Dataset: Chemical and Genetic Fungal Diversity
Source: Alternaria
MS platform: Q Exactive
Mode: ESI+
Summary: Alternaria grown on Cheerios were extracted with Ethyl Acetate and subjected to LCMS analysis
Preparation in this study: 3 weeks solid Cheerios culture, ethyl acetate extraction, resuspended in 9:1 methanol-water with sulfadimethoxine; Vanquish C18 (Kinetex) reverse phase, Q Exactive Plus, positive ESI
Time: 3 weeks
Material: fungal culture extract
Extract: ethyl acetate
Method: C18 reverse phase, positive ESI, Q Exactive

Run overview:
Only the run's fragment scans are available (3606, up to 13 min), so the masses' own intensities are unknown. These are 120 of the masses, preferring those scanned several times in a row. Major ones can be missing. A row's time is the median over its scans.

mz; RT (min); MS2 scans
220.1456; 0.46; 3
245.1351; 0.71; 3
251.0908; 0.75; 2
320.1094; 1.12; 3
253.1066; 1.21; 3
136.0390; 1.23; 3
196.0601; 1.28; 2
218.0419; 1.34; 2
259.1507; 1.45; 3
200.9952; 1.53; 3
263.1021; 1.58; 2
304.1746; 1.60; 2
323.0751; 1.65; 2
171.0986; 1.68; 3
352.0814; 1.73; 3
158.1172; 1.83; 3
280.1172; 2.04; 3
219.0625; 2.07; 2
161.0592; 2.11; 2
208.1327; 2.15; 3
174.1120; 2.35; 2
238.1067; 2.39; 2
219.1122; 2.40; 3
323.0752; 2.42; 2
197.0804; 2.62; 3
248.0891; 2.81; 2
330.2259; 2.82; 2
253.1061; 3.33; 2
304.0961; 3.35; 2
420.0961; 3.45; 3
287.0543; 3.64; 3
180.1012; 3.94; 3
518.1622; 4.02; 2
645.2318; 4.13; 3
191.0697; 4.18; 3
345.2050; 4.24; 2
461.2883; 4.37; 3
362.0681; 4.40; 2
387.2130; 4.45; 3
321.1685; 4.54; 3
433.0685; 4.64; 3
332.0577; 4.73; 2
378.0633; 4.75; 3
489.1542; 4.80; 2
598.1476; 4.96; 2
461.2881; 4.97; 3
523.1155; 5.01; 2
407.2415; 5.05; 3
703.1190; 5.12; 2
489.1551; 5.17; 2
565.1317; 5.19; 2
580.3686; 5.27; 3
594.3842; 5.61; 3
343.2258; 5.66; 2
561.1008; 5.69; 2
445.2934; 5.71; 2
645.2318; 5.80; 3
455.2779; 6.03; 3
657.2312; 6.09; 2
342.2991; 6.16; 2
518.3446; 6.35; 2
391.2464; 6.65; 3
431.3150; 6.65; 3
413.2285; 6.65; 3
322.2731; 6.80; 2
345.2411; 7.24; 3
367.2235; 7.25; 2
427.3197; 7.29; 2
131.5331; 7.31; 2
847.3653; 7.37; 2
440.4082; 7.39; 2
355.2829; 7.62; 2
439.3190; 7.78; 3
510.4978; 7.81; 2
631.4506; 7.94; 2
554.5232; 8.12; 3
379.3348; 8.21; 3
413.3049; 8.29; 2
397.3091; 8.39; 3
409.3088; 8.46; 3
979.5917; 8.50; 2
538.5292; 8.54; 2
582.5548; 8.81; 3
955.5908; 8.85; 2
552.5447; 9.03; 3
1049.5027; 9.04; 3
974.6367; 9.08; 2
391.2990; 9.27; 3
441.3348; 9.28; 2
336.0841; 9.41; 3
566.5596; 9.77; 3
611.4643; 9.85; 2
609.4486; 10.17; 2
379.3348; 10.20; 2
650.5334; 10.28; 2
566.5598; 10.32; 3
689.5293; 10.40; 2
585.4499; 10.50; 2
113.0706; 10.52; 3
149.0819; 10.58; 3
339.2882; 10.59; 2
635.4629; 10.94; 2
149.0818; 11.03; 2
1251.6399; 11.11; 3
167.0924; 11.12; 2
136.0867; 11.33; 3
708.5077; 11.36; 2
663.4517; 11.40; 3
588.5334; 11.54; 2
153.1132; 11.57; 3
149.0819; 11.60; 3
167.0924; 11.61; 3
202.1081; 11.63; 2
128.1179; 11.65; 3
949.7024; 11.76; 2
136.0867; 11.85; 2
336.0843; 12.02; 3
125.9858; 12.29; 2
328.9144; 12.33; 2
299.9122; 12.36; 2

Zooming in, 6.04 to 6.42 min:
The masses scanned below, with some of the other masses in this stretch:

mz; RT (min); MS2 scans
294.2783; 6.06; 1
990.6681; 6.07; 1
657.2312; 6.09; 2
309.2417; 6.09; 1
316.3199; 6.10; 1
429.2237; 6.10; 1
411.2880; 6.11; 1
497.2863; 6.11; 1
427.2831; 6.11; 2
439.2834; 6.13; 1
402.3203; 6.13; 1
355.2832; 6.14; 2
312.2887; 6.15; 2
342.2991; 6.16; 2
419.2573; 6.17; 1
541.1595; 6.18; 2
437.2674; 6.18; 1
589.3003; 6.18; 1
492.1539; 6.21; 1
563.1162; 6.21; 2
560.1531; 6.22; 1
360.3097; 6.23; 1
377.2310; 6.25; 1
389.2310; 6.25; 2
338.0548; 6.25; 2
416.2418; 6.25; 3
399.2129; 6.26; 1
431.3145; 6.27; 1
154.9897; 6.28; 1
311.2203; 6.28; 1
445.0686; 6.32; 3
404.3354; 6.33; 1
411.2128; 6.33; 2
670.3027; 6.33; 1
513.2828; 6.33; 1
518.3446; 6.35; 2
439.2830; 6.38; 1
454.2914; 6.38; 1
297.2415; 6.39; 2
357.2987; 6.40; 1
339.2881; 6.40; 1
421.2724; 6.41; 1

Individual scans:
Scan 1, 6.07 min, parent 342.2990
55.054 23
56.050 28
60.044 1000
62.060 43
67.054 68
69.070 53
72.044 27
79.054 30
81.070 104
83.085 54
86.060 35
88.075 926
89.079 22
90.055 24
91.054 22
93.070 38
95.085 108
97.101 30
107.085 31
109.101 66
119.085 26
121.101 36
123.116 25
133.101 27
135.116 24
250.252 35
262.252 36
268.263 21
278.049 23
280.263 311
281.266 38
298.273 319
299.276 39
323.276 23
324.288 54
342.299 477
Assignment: Best ion formula, uncertain: C20H40NO3+.
Peaks: 60.044: C2H6NO+; 62.060: C2H8NO+; 67.054: C5H7+; 69.070: C5H9+; 81.070: C6H9+; 83.085: C6H11+; 88.075: C4H10NO+; 95.085: C7H11+; 109.101: C8H13+; 280.263: C18H34NO+; 298.273: C18H36NO2+; 324.288: C20H38NO2+; 342.299: C20H40NO3+ (precursor)

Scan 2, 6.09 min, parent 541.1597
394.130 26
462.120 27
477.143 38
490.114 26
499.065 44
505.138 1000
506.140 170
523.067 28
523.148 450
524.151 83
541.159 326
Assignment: Best ion formula, uncertain: C30H25N2O8+.
Peaks: 505.138: C30H21N2O6+; 523.148: C30H23N2O7+; 541.159: C30H25N2O8+ (precursor)

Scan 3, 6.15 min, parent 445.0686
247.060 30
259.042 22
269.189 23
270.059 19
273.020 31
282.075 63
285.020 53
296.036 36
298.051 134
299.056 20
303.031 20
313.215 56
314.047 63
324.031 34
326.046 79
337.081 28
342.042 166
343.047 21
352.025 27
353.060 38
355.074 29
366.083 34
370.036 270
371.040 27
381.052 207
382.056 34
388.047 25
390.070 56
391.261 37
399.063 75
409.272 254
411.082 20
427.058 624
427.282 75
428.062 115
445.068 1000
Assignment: Best ion formula, uncertain: C20H17N2O8S+.
Peaks: 247.060: C13H11O5+; 273.020: C14H9O4S+; 282.075: C16H12NO4+; 285.020: C15H9O4S+; 296.036: C16H10NO3S+; 314.047: C16H12NO4S+; 324.031: C17H10NO4S+; 326.046: C14H14O7S+•; 337.081: C18H13N2O5+; 342.042: C17H12NO5S+; 352.025: C18H10NO5S+; 355.074: C18H15N2O4S+; 370.036: C18H12NO6S+; 381.052: C19H13N2O5S+; 388.047: C18H14NO7S+; 399.063: C19H15N2O6S+; 427.058: C20H15N2O7S+; 445.068: C20H17N2O8S+ (precursor)

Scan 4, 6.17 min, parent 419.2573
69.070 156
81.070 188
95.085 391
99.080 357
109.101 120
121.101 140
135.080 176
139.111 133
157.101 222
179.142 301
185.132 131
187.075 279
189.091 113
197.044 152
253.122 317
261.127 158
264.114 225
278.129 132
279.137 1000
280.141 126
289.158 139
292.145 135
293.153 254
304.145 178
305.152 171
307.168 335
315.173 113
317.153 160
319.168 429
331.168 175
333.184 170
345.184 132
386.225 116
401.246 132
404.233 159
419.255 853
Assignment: Best ion formula, uncertain: C28H35O3+.
Peaks: 69.070: C5H9+; 81.070: C6H9+; 95.085: C7H11+; 99.080: C6H11O+; 109.101: C8H13+; 121.101: C9H13+; 135.080: C9H11O+; 139.111: C9H15O+; 157.101: C12H13+; 179.142: C12H19O+; 185.132: C14H17+; 187.075: C12H11O2+; 189.091: C12H13O2+; 253.122: C17H17O2+; 261.127: C19H17O+; 264.114: C18H16O2+•; 278.129: C19H18O2+•; 279.137: C19H19O2+; 289.158: C21H21O+; 292.145: C20H20O2+•; 293.153: C20H21O2+; 304.145: C21H20O2+•; 305.152: C21H21O2+; 307.168: C21H23O2+; 315.173: C23H23O+; 317.153: C22H21O2+; 319.168: C22H23O2+; 331.168: C23H23O2+; 333.184: C23H25O2+; 345.184: C24H25O2+; 401.246: C28H33O2+; 404.233: C27H32O3+•; 419.255: C28H35O3+ (precursor)

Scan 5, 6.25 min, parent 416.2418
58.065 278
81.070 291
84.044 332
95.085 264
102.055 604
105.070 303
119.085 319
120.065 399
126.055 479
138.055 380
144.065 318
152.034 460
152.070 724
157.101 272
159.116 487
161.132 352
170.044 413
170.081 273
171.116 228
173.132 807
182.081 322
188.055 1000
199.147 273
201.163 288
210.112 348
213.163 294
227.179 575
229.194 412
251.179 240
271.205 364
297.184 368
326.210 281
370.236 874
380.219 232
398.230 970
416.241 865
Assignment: C24H34NO5+; most likely C24H33NO5 as [M+H]+. No structure assigned.
Peaks: 58.065: C3H8N+; 81.070: C6H9+; 84.044: C4H6NO+; 95.085: C7H11+; 102.055: C4H8NO2+; 105.070: C8H9+; 119.085: C9H11+; 120.065: C4H10NO3+; 126.055: C6H8NO2+; 138.055: C7H8NO2+; 144.065: C6H10NO3+; 152.034: C7H6NO3+; 152.070: C8H10NO2+; 157.101: C12H13+; 159.116: C12H15+; 161.132: C12H17+; 170.044: C7H8NO4+; 170.081: C8H12NO3+; 171.116: C13H15+; 173.132: C13H17+; 182.081: C9H12NO3+; 188.055: C7H10NO5+; 199.147: C15H19+; 201.163: C15H21+; 210.112: C11H16NO3+; 213.163: C16H21+; 227.179: C17H23+; 229.194: C17H25+; 251.179: C19H23+; 271.205: C19H27O+; 297.184: C20H25O2+; 326.210: C21H28NO2+; 370.236: C23H32NO3+; 416.241: C24H34NO5+ (precursor)

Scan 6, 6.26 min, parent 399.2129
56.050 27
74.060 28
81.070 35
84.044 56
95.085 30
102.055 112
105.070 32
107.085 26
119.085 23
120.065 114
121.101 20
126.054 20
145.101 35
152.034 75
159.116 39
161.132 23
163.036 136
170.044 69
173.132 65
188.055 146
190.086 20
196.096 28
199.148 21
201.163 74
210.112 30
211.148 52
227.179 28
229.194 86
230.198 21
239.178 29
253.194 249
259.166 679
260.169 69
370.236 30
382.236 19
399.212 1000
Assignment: Best ion formula, uncertain: C22H32NaO5+.
Peaks: 81.070: C6H9+; 95.085: C7H11+; 105.070: C8H9+; 145.101: C11H13+; 159.116: C12H15+; 163.036: C7H8NaO3+; 173.132: C13H17+; 201.163: C15H21+; 211.148: C16H19+; 227.179: C17H23+; 229.194: C17H25+; 239.178: C18H23+; 253.194: C19H25+; 259.166: C15H24NaO2+; 399.212: C22H32NaO5+ (precursor)

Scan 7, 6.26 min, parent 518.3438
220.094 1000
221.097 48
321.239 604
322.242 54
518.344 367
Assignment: Best ion formula, uncertain: C28H49NNaO6+.
Peaks: 220.094: C10H15NNaO3+; 321.239: C18H34NaO3+; 518.344: C28H49NNaO6+ (precursor)

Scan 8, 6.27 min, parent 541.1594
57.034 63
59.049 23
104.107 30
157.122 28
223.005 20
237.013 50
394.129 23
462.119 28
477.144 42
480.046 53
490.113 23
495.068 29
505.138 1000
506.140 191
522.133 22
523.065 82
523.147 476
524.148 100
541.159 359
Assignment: Best ion formula, uncertain: C30H25N2O8+.
Peaks: 57.034: C3H5O+; 237.013: C9H5N2O6+; 477.144: C29H21N2O5+; 505.138: C30H21N2O6+; 523.147: C30H23N2O7+; 541.159: C30H25N2O8+ (precursor)

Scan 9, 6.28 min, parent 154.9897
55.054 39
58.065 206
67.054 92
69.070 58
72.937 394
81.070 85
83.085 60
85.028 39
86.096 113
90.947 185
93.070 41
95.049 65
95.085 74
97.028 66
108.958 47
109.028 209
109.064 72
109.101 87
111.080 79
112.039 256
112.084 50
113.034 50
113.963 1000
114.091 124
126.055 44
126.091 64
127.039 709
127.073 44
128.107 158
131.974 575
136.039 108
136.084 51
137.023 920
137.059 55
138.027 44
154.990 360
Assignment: Probably not a sample metabolite as such: iron adduct ion, FeC4H7N2O+.

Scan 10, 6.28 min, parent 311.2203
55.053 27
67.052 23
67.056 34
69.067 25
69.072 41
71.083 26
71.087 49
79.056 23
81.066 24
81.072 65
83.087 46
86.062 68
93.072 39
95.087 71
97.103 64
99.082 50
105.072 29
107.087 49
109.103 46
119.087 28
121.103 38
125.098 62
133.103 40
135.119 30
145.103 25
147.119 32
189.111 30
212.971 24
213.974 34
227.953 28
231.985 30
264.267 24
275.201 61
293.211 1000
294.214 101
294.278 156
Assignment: C18H31O4+; most likely C18H30O4 as [M+H]+. No structure assigned.
Peaks: 275.201: C18H27O2+; 293.211: C18H29O3+

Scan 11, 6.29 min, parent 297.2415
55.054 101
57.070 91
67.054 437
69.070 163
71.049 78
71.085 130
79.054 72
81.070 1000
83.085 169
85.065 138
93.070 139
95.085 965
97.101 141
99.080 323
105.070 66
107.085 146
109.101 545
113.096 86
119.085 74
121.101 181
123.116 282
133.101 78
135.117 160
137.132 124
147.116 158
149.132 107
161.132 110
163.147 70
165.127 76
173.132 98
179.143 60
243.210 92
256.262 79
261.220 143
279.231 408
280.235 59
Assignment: Tentatively the lipid FA 18:1;O2 (C18H34O4, [M+H-H2O]+).
Peaks: 55.054: C4H7+; 57.070: C4H9+; 67.054: C5H7+; 69.070: C5H9+; 71.049: C4H7O+; 71.085: C5H11+; 79.054: C6H7+; 81.070: C6H9+; 83.085: C6H11+; 85.065: C5H9O+; 93.070: C7H9+; 95.085: C7H11+; 97.101: C7H13+; 99.080: C6H11O+; 105.070: C8H9+; 107.085: C8H11+; 109.101: C8H13+; 113.096: C7H13O+; 119.085: C9H11+; 121.101: C9H13+; 123.116: C9H15+; 133.101: C10H13+; 135.117: C10H15+; 137.132: C10H17+; 147.116: C11H15+; 149.132: C11H17+; 161.132: C12H17+; 163.147: C12H19+; 165.127: C11H17O+; 179.143: C12H19O+; 243.210: C18H27+; 261.220: C18H29O+; 279.231: C18H31O2+

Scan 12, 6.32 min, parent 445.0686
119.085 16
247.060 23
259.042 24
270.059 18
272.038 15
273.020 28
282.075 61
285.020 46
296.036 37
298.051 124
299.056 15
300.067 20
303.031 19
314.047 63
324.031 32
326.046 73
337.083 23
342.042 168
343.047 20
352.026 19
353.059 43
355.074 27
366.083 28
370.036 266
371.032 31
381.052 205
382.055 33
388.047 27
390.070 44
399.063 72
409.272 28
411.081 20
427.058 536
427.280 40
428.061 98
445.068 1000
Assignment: Best ion formula, uncertain: C20H17N2O8S+.
Peaks: 247.060: C13H11O5+; 259.042: C14H11O3S+; 282.075: C16H12NO4+; 285.020: C15H9O4S+; 296.036: C16H10NO3S+; 314.047: C16H12NO4S+; 324.031: C17H10NO4S+; 342.042: C17H12NO5S+; 353.059: C18H13N2O4S+; 355.074: C18H15N2O4S+; 370.036: C18H12NO6S+; 371.032: C17H11N2O6S+; 381.052: C19H13N2O5S+; 388.047: C18H14NO7S+; 399.063: C19H15N2O6S+; 427.058: C20H15N2O7S+; 445.068: C20H17N2O8S+ (precursor)

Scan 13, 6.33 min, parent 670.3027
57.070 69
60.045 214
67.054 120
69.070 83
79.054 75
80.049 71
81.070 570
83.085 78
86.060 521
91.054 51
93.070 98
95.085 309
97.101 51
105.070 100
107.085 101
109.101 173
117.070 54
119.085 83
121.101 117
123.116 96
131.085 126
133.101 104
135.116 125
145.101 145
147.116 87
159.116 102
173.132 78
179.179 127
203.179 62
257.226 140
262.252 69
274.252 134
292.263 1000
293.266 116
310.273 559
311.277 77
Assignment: Small ions: 173.132 C13H17+, 159.116 C12H15+, 147.116 C11H15+, 145.101 C11H13+, 135.116 C10H15+, 133.101 C10H13+, 131.085 C10H11+, 123.116 C9H15+, 121.101 C9H13+, 119.085 C9H11+, 117.070 C9H9+, 109.101 C8H13+, 107.085 C8H11+, 105.070 C8H9+, 97.101 C7H13+, 95.085 C7H11+, 93.070 C7H9+, 91.054 C7H7+, 86.060 C4H8NO+, 83.085 C6H11+, 81.070 C6H9+, 80.049 C5H6N+, 79.054 C6H7+, 69.070 C5H9+, 67.054 C5H7+, 60.045 C2H6NO+, 57.070 C4H9+. Formula candidates: C25H53NO17P+ 0.10; C30H49NNaO14+ 0.10; C32H48NO14+ 0.10. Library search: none.

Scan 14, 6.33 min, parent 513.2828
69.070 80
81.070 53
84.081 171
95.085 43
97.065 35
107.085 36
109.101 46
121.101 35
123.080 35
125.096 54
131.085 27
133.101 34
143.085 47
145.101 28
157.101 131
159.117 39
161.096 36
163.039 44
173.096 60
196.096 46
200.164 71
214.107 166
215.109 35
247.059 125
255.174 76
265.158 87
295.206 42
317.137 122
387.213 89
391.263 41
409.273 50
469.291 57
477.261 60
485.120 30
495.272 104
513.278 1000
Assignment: Losses from the precursor: H2O to 495.272, 2 H2O to 477.261. Small ions: 159.117 C12H15+, 157.101 C12H13+, 145.101 C11H13+, 143.085 C11H11+, 133.101 C10H13+, 131.085 C10H11+, 125.096 C8H13O+, 123.080 C8H11O+, 121.101 C9H13+, 109.101 C8H13+, 107.085 C8H11+, 97.065 C6H9O+, 95.085 C7H11+, 84.081 C5H10N+, 81.070 C6H9+, 69.070 C5H9+. No formula scored well. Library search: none.

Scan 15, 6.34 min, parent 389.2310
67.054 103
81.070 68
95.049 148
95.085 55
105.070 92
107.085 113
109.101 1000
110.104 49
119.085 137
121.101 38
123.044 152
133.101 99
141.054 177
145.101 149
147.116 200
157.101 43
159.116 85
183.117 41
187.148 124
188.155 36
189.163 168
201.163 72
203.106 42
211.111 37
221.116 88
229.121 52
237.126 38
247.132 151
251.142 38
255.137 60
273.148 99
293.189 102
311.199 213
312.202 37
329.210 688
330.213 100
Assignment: C23H33O5+; most likely C23H32O5 as [M+H]+. No structure assigned.
Possible structures for C23H32O5 [M+H]+ (probability): Tricycloalternarene b, CC(=O)OCC(C)=CCCC(C)C1=CCC2(C)OC3=C(CC12)C(=O)C(O)CC3: 0.11; CC(=O)OC(C)(C)C=CCC(C)C1=CCC2(C)OC3=C(CC12)C(=O)C(O)CC3 (in silico): 0.04; CC(=O)OCC(C)=CCCC(C)C1=CCC2(C)OC3=C(CC12)C(=O)CCC3O (in silico): 0.04; none of these: 0.81
Peaks: 67.054: C5H7+; 81.070: C6H9+; 95.049: C6H7O+; 95.085: C7H11+; 105.070: C8H9+; 107.085: C8H11+; 109.101: C8H13+; 119.085: C9H11+; 123.044: C7H7O2+; 133.101: C10H13+; 141.054: C7H9O3+; 145.101: C11H13+; 147.116: C11H15+; 157.101: C12H13+; 159.116: C12H15+; 183.117: C14H15+; 187.148: C14H19+; 189.163: C14H21+; 201.163: C15H21+; 203.106: C13H15O2+; 221.116: C13H17O3+; 229.121: C15H17O2+; 247.132: C15H19O3+; 255.137: C17H19O2+; 273.148: C17H21O3+; 293.189: C21H25O+; 311.199: C21H27O2+; 329.210: C21H29O3+

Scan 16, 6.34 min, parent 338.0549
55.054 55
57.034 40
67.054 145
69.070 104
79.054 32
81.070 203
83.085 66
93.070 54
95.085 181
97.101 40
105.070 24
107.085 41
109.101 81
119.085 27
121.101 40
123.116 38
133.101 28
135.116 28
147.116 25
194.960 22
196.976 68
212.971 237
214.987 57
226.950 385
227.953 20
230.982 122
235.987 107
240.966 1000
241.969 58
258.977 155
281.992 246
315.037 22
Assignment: Reads as inorganic or metal-containing ion. This scan alone may not settle the call.

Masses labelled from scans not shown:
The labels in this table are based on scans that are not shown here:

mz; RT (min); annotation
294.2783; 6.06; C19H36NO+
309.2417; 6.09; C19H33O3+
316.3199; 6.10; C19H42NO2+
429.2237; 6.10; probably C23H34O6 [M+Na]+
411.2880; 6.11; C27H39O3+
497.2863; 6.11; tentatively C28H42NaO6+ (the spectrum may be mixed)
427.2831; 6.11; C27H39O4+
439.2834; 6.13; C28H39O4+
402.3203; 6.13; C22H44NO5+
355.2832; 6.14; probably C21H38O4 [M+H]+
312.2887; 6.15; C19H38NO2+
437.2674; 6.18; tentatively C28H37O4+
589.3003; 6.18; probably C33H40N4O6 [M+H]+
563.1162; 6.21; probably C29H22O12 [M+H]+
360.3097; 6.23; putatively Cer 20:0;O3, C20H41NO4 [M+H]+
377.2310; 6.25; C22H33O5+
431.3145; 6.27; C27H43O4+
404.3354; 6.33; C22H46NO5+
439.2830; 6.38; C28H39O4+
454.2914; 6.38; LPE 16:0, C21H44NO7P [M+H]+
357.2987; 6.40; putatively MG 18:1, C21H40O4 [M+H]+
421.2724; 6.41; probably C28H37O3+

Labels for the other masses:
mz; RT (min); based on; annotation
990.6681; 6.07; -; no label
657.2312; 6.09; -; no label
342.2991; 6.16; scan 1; tentatively C20H40NO3+
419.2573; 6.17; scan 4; tentatively C28H35O3+
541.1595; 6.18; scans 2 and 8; tentatively C30H25N2O8+
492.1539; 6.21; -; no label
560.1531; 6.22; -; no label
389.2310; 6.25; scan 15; probably C23H32O5 [M+H]+
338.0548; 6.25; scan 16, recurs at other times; probably an inorganic or metal-containing ion (perhaps background, or a peak's tail)
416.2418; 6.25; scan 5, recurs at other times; probably C24H33NO5 [M+H]+ (perhaps background, or a peak's tail)
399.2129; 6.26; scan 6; tentatively C22H32NaO5+
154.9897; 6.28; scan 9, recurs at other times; probably an iron adduct ion (perhaps background, or a peak's tail)
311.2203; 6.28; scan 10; probably C18H30O4 [M+H]+
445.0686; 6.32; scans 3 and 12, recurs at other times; tentatively C20H17N2O8S+ (perhaps background, or a peak's tail)
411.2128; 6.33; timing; probably [M+Na]+ of the molecule that gives 389.2310 (C23H32O5)
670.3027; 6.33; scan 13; no label
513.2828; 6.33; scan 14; no label
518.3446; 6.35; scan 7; tentatively C28H49NNaO6+
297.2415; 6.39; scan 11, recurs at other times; tentatively FA 18:1;O2, C18H34O4 [M+H-H2O]+ (perhaps background, or a peak's tail)
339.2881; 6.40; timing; probably [M+H-H2O]+ of the molecule that gives 357.2987 (putatively MG 18:1)

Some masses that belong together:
- At 6.25 min, 2 masses probably come from one molecule, C23H32O5: 389.2310 [M+H]+ and 411.2128 [M+Na]+.
- At 6.40 min, 2 masses probably come from one molecule, putatively MG 18:1 (C21H40O4): 357.2987 [M+H]+ and 339.2881 [M+H-H2O]+.